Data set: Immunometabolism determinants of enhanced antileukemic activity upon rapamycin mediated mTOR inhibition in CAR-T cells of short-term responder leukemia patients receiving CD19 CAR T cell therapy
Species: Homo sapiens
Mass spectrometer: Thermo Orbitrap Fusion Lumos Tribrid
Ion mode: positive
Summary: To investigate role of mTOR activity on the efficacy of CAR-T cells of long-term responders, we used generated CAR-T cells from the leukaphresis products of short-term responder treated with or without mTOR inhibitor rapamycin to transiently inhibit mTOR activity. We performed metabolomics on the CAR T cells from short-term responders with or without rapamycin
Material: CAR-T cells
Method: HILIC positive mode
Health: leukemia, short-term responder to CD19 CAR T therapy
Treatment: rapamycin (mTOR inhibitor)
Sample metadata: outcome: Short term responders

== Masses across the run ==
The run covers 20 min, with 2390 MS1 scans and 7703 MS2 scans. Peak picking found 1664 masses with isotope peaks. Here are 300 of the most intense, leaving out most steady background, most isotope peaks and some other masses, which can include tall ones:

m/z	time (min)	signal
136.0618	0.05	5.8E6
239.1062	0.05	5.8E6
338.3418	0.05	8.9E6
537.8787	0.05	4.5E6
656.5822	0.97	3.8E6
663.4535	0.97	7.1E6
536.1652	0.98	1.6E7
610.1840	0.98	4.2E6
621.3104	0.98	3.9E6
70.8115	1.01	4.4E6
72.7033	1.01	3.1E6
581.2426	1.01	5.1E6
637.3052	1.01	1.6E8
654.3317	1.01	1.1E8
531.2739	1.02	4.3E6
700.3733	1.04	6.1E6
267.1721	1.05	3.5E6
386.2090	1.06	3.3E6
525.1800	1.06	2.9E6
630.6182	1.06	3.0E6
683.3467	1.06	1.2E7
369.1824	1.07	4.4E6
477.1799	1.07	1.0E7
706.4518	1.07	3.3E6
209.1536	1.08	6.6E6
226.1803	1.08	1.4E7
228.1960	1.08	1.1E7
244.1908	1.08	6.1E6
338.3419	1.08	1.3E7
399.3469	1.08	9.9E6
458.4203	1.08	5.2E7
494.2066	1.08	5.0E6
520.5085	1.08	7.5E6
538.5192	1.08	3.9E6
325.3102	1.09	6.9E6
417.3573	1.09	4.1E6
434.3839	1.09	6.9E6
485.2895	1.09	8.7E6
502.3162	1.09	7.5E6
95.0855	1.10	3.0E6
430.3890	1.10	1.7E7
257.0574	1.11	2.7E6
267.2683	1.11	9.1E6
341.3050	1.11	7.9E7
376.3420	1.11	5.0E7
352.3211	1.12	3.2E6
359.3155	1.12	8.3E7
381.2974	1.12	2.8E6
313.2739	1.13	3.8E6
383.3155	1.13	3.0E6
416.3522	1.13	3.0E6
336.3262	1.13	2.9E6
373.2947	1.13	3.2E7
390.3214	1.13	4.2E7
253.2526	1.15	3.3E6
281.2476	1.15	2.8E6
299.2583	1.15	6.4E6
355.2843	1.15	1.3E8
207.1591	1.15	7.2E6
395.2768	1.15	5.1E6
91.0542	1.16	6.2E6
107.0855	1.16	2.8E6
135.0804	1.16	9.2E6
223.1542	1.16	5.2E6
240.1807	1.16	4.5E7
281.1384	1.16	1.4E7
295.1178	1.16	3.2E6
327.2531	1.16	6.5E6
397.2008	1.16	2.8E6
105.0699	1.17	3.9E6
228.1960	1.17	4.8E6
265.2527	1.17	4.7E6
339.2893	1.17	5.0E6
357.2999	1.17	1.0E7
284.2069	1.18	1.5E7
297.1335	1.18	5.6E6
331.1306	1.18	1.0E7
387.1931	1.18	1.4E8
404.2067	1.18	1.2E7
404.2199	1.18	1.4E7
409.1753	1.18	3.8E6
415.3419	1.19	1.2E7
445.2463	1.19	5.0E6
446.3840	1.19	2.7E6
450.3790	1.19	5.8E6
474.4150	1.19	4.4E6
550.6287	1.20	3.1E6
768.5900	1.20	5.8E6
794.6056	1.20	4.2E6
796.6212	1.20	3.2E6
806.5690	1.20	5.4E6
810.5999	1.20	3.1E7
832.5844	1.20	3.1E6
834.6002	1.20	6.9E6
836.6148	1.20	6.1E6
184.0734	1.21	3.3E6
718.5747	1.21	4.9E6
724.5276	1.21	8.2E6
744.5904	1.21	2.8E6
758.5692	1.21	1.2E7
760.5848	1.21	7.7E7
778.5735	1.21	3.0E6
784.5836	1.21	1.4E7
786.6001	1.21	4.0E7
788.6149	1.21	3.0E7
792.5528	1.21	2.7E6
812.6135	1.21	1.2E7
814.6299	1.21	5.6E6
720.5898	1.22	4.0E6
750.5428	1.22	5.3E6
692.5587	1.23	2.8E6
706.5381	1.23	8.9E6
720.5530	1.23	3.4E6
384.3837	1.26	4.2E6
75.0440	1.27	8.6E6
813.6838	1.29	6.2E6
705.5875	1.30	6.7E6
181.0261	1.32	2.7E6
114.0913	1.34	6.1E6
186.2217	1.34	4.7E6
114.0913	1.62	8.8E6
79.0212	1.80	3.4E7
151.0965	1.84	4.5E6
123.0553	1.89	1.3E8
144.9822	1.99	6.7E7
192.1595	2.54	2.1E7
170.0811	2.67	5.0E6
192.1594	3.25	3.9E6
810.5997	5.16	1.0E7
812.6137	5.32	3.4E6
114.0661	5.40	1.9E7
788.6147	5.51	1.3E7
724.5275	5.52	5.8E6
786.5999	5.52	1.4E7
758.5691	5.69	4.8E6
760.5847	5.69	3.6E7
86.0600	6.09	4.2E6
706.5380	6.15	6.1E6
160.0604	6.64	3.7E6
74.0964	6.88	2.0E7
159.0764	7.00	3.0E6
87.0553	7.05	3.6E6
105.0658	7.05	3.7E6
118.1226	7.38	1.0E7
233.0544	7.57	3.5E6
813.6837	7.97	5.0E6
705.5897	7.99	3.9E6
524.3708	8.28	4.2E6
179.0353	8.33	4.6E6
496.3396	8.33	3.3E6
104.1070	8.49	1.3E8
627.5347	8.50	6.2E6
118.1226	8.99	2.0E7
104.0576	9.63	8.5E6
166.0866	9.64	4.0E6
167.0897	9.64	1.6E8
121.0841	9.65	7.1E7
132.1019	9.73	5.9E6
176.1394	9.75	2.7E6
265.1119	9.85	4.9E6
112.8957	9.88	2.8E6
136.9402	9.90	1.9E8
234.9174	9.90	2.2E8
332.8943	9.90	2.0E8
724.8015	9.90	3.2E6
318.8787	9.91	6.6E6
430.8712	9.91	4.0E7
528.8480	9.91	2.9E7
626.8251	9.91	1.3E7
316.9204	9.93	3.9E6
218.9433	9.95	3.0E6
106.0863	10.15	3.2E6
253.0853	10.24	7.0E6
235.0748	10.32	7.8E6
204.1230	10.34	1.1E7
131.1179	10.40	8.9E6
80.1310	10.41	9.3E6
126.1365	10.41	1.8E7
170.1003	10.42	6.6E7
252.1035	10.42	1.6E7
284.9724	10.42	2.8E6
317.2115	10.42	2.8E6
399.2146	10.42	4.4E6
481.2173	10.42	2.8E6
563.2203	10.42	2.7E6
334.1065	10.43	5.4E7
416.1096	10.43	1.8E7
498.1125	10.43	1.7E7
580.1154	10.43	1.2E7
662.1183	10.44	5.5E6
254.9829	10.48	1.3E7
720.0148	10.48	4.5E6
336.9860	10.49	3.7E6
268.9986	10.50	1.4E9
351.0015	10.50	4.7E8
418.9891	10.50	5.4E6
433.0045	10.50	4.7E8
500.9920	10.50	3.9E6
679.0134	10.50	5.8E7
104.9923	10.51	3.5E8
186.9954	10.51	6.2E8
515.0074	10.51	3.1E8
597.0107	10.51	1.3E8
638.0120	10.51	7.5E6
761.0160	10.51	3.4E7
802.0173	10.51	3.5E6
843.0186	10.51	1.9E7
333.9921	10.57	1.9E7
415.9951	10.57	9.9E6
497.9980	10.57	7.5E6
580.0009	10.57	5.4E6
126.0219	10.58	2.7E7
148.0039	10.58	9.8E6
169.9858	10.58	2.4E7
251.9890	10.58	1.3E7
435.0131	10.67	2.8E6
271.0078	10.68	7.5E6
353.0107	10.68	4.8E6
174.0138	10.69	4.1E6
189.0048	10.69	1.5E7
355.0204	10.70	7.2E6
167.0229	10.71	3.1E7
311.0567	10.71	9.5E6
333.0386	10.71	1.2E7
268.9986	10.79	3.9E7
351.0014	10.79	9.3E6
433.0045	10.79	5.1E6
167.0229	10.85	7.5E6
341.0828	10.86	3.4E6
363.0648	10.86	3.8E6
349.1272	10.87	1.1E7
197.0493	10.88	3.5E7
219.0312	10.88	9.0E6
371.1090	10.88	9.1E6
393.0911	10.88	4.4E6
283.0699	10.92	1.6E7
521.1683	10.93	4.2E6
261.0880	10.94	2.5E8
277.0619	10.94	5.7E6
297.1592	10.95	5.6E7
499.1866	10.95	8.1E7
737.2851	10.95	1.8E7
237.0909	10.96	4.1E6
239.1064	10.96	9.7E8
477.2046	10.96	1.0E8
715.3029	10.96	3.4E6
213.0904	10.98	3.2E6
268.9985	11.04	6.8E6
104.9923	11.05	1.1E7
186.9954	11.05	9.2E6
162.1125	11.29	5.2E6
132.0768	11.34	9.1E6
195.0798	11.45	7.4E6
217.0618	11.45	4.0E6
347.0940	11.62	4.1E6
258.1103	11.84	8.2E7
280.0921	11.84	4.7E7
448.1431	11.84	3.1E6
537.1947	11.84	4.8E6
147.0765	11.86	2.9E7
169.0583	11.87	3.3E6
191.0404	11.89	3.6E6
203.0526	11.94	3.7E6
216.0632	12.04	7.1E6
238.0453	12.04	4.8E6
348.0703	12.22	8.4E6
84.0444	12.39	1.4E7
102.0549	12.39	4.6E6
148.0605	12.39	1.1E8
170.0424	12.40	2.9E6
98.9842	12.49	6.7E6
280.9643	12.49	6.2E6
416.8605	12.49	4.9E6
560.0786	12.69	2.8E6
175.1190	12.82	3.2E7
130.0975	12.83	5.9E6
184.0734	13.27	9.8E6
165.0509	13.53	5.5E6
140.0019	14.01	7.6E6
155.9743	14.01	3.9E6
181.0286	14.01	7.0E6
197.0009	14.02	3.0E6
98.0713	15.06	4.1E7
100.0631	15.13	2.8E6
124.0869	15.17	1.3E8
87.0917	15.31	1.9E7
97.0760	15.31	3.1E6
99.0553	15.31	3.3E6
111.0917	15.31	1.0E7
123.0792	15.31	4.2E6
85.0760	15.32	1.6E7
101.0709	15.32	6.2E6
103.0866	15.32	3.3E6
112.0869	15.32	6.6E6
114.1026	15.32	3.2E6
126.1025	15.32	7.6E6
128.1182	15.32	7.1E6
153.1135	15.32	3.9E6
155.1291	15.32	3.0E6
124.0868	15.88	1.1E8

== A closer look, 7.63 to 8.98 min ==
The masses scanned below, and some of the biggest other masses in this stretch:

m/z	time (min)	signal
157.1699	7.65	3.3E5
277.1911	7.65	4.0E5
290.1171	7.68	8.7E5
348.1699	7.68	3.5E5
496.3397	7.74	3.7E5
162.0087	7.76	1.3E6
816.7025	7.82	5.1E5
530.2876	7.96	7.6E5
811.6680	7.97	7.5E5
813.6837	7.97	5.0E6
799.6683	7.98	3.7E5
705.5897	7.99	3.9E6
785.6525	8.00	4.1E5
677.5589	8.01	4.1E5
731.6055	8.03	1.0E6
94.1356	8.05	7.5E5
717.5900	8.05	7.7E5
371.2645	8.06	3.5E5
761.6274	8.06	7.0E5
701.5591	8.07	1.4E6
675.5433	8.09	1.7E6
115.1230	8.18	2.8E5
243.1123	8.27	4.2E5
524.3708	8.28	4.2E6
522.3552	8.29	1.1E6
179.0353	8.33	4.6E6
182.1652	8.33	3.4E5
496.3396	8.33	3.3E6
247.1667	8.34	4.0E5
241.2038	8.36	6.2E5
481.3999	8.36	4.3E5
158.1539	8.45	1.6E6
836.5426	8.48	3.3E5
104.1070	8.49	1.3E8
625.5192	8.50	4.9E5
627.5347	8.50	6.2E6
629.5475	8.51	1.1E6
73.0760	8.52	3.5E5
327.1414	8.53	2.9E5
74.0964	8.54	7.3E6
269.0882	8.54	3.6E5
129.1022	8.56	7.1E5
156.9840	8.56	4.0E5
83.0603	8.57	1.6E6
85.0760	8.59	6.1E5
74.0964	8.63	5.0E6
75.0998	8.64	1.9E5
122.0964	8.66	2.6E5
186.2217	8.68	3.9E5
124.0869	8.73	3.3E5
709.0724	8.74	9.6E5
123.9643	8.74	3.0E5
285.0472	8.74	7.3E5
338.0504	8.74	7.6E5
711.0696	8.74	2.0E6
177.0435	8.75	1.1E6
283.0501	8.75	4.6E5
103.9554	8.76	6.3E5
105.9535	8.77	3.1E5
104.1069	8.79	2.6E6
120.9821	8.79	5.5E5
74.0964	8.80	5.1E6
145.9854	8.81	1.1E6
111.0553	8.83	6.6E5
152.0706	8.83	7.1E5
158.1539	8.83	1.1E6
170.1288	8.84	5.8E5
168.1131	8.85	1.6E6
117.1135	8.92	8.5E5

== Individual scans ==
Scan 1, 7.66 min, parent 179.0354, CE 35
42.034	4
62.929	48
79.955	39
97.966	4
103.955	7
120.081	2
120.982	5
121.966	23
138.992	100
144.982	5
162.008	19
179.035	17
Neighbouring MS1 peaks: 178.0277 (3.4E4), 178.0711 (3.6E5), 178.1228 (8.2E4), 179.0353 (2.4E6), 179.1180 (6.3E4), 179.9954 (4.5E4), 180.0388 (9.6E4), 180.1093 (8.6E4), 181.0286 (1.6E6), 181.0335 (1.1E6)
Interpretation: Reads as inorganic or metal-containing ion. A better scan would help confirm this. Confidence 0.78.

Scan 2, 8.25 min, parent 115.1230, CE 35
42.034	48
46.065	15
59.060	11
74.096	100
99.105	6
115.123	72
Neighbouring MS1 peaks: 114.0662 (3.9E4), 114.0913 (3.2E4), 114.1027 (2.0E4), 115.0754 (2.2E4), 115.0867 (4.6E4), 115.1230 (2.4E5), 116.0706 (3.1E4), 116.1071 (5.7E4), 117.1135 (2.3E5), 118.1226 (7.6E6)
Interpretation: The ion is C6H15N2+. Confidence 1.00.
Annotated peaks:
42.034 = C2H4N+ (loss of C4H11N)
46.065 = C2H8N+ (loss of C4H7N)
59.060 = C2H7N2+ (loss of C4H8)
74.096 = C4H12N+ (loss of C2H3N)
115.123 = precursor

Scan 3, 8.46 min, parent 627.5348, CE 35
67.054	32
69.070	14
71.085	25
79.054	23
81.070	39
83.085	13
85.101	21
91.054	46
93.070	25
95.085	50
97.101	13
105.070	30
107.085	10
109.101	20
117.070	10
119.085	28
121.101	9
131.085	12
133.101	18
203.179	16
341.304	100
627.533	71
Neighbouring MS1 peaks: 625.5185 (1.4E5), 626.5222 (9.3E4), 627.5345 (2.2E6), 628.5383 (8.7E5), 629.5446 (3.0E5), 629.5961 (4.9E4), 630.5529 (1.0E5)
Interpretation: The ion is C41H71O4+. Confidence 0.96.
Annotated peaks:
67.054 = C5H7+
69.070 = C5H9+
71.085 = C5H11+
79.054 = C6H7+
81.070 = C6H9+
83.085 = C6H11+
85.101 = C6H13+
91.054 = C7H7+
93.070 = C7H9+
95.085 = C7H11+
97.101 = C7H13+
105.070 = C8H9+
107.085 = C8H11+
109.101 = C8H13+
117.070 = C9H9+
119.085 = C9H11+
121.101 = C9H13+
131.085 = C10H11+
133.101 = C10H13+
203.179 = C15H23+
341.304 = C21H41O3+
627.533 = precursor

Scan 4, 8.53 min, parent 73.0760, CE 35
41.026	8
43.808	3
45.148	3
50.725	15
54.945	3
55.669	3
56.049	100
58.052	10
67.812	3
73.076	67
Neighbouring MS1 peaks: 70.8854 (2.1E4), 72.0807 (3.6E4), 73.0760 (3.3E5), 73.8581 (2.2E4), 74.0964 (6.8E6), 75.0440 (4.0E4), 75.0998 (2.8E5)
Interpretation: Likely formula C3H8N2 ([M+H]+, ion C3H9N2+). Confidence 0.99.
Annotated peaks:
56.049 = C3H6N+ (loss of NH3)
73.076 = precursor

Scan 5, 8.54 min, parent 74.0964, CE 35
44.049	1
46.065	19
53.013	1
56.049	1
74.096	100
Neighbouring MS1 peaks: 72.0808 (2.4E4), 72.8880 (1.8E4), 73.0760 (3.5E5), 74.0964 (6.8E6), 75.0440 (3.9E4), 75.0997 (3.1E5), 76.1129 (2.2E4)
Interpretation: The ion is C4H12N+. May be an in-source fragment. Confidence 1.00.
Annotated peaks:
44.049 = C2H6N+ (loss of C2H6)
46.065 = C2H8N+ (loss of C2H4)
74.096 = precursor

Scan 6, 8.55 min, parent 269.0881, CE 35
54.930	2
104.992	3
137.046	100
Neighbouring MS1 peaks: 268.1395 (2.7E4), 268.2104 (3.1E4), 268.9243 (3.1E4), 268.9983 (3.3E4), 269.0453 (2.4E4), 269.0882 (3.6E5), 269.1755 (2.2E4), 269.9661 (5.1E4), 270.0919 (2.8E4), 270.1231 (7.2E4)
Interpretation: The ion is C10H13N4O5+. Confidence 0.99.
Annotated peaks:
137.046 = C5H5N4O+
Chance of each structure for C10H12N4O5 [M+H]+:
Inosine, O=c1nc[nH]c2c1ncn2C1OC(CO)C(O)C1O (0.32)
Allopurinol riboside, OCC1OC(n2ncc3c(O)ncnc32)C(O)C1O (0.10)
something else (0.58)

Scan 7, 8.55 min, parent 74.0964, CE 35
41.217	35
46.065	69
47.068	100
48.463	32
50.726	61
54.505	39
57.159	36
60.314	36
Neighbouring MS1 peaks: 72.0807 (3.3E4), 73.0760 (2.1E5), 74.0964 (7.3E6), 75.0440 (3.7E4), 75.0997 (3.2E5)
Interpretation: The ion is C4H12N+. May be an in-source fragment. Some main peaks are unassigned, so the spectrum may be mixed.

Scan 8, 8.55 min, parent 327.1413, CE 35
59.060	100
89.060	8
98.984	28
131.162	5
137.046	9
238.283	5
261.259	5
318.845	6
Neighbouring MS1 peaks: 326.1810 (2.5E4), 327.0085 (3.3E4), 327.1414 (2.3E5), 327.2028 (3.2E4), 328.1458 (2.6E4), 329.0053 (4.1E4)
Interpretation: Low-mass fragments fit 137.046 C5H5N4O+, 89.060 C4H9O2+, 59.060 C2H7N2+. Tentative formulas, best first: C12H19N6O5+, score 0.14. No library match.

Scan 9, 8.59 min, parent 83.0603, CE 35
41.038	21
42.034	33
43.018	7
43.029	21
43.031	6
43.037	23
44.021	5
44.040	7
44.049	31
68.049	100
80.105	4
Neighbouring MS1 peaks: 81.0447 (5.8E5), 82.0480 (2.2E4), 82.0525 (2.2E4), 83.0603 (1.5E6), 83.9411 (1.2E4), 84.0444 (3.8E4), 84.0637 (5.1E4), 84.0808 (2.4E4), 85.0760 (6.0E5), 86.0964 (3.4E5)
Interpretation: The ion is C4H7N2+.

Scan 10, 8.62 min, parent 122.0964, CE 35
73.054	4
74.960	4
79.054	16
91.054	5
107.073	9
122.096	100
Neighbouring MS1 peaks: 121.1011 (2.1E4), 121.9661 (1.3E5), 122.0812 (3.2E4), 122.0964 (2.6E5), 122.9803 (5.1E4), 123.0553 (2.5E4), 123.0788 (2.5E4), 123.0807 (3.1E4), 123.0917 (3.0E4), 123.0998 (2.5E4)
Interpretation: Likely formula C8H11N ([M+H]+, ion C8H12N+). Confidence 0.76.
Annotated peaks:
79.054 = C6H7+ (loss of C2H5N)
91.054 = C7H7+ (loss of CH5N)
107.073 = C7H9N+•
122.096 = precursor
Chance of each structure for C8H11N [M+H]+:
2,4,6-Trimethylpyridine, Cc1cc(C)nc(C)c1 (0.35)
2,4-Dimethylaniline, Cc1ccc(N)c(C)c1 (0.12)
2,6-Xylidine, Cc1cccc(C)c1N (0.04)
something else (0.49)

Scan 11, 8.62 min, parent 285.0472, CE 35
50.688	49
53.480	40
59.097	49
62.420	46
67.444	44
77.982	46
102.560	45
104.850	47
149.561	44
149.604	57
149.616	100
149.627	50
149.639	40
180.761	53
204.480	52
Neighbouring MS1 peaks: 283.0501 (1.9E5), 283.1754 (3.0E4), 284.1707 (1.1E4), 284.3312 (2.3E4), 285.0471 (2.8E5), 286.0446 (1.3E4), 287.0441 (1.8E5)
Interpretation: Ion formula probably C10H13N4O2S2+. A better scan would help confirm this. Some main peaks are unassigned, so the spectrum may be mixed.

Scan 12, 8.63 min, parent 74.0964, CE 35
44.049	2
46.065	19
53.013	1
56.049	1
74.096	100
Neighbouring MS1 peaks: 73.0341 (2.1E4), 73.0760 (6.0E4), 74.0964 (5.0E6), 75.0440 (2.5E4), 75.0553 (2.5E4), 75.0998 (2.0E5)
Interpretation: The ion is C4H12N+. May be an in-source fragment. Confidence 1.00.
Annotated peaks:
44.049 = C2H6N+ (loss of C2H6)
46.065 = C2H8N+ (loss of C2H4)
74.096 = precursor

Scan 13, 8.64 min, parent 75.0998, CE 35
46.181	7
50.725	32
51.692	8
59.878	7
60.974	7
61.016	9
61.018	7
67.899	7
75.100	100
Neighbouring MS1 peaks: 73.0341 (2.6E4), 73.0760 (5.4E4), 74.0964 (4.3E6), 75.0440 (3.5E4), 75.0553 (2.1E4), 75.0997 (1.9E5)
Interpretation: The ion is C4H12N+. What was isolated is the M+1 isotope of that ion.

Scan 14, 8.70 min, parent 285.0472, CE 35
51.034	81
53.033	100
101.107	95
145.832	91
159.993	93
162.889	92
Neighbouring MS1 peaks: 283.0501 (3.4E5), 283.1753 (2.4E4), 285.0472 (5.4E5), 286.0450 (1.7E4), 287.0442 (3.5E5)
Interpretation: Ion formula probably C10H13N4O2S2+. A better scan would help confirm this. Some main peaks are unassigned, so the spectrum may be mixed.

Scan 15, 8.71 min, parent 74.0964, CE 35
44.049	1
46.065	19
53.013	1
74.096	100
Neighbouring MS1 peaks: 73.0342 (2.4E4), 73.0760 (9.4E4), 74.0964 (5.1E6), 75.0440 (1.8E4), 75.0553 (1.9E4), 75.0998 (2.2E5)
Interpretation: The ion is C4H12N+. May be an in-source fragment. Confidence 1.00.
Annotated peaks:
44.049 = C2H6N+ (loss of C2H6)
46.065 = C2H8N+ (loss of C2H4)
74.096 = precursor

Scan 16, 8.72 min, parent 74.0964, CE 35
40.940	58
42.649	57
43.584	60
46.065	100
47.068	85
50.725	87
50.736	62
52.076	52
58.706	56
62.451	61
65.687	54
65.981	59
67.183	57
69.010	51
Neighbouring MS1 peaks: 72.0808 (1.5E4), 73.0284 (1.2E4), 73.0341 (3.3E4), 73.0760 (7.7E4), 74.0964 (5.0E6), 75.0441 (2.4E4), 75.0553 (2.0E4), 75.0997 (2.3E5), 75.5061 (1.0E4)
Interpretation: The ion is C4H12N+. May be an in-source fragment. Some main peaks are unassigned, so the spectrum may be mixed.

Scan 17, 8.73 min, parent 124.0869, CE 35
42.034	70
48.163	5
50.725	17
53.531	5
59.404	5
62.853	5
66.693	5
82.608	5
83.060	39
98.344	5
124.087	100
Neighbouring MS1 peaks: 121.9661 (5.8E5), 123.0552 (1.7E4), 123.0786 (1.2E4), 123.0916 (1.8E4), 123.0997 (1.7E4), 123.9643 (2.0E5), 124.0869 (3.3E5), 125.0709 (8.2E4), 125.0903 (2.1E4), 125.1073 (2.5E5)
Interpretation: The ion is C6H10N3+. Confidence 0.98.
Annotated peaks:
42.034 = C2H4N+ (loss of C4H6N2)
83.060 = C4H7N2+ (loss of C2H3N)
124.087 = precursor

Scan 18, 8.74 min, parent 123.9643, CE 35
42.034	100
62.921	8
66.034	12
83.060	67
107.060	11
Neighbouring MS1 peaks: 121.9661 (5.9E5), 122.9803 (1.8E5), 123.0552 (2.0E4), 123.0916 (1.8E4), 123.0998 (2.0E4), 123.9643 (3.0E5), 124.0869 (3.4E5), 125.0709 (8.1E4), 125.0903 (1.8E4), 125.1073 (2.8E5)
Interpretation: No formula scored well. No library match. The spectrum may be mixed.

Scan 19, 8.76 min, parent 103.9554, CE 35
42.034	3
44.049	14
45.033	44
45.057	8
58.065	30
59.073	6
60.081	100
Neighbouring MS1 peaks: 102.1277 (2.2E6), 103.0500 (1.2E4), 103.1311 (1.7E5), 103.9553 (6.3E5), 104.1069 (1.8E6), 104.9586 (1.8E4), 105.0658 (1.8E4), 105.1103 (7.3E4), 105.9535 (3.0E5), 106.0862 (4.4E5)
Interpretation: No formula scored well. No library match. The spectrum may be mixed.

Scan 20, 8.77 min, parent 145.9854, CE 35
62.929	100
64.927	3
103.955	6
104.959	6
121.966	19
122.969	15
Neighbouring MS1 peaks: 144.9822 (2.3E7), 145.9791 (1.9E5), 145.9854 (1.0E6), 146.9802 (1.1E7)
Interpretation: Reads as inorganic or metal-containing ion. Confidence 0.80.

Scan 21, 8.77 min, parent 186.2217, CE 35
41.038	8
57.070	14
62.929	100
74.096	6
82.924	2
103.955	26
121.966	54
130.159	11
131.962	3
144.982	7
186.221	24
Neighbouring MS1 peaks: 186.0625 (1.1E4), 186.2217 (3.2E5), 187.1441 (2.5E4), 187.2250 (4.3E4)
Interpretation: The ion is C12H28N+. Some main peaks are unassigned, so the spectrum may be mixed.

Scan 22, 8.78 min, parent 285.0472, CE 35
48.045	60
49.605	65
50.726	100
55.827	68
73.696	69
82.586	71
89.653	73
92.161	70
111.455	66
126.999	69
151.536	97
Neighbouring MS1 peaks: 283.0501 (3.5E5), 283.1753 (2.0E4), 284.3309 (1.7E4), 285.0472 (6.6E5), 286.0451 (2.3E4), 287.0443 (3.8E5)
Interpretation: Ion formula probably C10H13N4O2S2+. A better scan would help confirm this. Some main peaks are unassigned, so the spectrum may be mixed.

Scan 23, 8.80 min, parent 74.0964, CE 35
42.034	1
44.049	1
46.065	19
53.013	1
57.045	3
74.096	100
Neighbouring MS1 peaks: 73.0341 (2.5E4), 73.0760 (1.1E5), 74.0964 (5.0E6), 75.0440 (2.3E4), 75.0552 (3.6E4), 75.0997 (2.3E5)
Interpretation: The ion is C4H12N+. May be an in-source fragment. Confidence 0.94.
Annotated peaks:
44.049 = C2H6N+ (loss of C2H6)
46.065 = C2H8N+ (loss of C2H4)
74.096 = precursor

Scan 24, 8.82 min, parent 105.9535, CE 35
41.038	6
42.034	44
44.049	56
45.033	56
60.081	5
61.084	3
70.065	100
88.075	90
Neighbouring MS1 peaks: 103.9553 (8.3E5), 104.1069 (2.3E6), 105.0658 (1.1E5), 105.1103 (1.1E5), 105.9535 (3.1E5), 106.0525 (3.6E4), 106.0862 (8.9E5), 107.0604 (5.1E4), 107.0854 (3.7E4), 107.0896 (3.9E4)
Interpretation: No formula scored well. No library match. The spectrum may be mixed.

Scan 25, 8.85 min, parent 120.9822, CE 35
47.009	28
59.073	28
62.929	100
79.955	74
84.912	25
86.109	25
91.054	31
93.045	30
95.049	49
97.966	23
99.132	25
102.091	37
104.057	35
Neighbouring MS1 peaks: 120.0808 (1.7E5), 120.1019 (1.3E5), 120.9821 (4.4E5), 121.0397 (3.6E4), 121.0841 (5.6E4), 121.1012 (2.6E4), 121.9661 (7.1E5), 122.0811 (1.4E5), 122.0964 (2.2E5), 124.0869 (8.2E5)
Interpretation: Reads as inorganic or metal-containing ion. A better scan would help confirm this. Confidence 0.78.

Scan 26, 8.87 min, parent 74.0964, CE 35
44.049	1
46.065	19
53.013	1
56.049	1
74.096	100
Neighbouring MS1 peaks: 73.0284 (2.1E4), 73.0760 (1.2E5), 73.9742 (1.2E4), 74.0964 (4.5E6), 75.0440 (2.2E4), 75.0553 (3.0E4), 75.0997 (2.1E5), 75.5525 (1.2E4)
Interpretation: The ion is C4H12N+. May be an in-source fragment. Confidence 1.00.
Annotated peaks:
44.049 = C2H6N+ (loss of C2H6)
46.065 = C2H8N+ (loss of C2H4)
74.096 = precursor

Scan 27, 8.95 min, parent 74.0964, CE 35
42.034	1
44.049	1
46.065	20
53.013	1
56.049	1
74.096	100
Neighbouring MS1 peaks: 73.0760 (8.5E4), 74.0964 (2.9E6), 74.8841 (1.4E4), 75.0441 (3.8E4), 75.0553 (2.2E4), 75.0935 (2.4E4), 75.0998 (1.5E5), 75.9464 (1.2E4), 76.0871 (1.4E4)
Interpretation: The ion is C4H12N+. May be an in-source fragment. Confidence 1.00.
Annotated peaks:
44.049 = C2H6N+ (loss of C2H6)
46.065 = C2H8N+ (loss of C2H4)
74.096 = precursor

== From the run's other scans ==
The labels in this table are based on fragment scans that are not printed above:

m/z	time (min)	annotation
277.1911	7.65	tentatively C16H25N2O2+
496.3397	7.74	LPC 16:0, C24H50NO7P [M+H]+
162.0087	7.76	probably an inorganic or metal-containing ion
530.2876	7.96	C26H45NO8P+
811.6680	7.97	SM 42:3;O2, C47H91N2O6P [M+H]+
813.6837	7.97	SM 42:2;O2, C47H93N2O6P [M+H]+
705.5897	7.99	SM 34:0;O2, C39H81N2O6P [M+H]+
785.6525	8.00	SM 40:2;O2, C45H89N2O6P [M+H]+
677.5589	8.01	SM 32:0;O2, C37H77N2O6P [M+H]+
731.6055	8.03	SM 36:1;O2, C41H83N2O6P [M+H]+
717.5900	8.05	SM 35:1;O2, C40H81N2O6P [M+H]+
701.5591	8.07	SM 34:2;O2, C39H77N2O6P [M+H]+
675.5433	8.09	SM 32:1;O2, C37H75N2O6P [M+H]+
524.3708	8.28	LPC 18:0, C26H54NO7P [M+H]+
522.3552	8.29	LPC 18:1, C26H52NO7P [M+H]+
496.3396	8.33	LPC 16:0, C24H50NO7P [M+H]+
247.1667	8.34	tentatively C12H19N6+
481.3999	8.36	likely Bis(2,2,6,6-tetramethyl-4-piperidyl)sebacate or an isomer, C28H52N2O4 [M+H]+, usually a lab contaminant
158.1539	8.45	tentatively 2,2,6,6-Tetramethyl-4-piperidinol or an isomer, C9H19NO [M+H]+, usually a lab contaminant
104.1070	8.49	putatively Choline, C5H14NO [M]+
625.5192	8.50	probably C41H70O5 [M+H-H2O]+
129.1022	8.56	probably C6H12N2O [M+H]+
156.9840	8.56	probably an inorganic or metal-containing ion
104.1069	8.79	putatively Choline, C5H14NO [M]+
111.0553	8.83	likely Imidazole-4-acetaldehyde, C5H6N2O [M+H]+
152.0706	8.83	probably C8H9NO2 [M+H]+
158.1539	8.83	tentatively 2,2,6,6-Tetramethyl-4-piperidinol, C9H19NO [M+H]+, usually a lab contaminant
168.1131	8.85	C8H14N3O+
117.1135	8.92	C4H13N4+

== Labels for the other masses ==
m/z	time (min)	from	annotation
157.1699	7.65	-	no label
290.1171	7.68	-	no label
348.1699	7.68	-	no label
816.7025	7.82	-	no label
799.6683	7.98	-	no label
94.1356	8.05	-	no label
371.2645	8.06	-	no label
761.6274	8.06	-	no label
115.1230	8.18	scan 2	C6H15N2+
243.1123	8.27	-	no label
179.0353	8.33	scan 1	probably an inorganic or metal-containing ion
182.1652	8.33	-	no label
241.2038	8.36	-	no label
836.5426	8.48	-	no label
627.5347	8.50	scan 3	C41H71O4+
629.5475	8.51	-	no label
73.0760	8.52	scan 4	probably C3H8N2 [M+H]+
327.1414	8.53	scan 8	no label
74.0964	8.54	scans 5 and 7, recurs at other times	C4H12N+ (perhaps background, or a peak's tail)
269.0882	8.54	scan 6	C10H13N4O5+
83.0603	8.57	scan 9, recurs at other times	probably C4H7N2+ (perhaps background, or a peak's tail)
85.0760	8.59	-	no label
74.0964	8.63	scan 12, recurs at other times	C4H12N+ (perhaps background, or a peak's tail)
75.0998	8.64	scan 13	perhaps an isotope peak of C4H12N+
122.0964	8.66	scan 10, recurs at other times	probably C8H11N [M+H]+ (perhaps background, or a peak's tail)
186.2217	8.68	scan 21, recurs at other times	probably C12H28N+ (the spectrum may be mixed) (perhaps background, or a peak's tail)
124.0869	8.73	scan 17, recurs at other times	C6H10N3+ (perhaps background, or a peak's tail)
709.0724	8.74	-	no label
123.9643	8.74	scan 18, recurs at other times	no label (perhaps background, or a peak's tail)
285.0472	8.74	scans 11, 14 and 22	tentatively C10H13N4O2S2+ (the spectrum may be mixed)
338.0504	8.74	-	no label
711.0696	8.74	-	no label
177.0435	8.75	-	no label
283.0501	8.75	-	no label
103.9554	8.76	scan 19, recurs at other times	no label (perhaps background, or a peak's tail)
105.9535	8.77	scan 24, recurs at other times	no label (perhaps background, or a peak's tail)
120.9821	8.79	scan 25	probably an inorganic or metal-containing ion
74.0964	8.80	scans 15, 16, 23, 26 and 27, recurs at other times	C4H12N+ (perhaps background, or a peak's tail)
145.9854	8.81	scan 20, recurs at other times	probably an inorganic or metal-containing ion (perhaps background, or a peak's tail)
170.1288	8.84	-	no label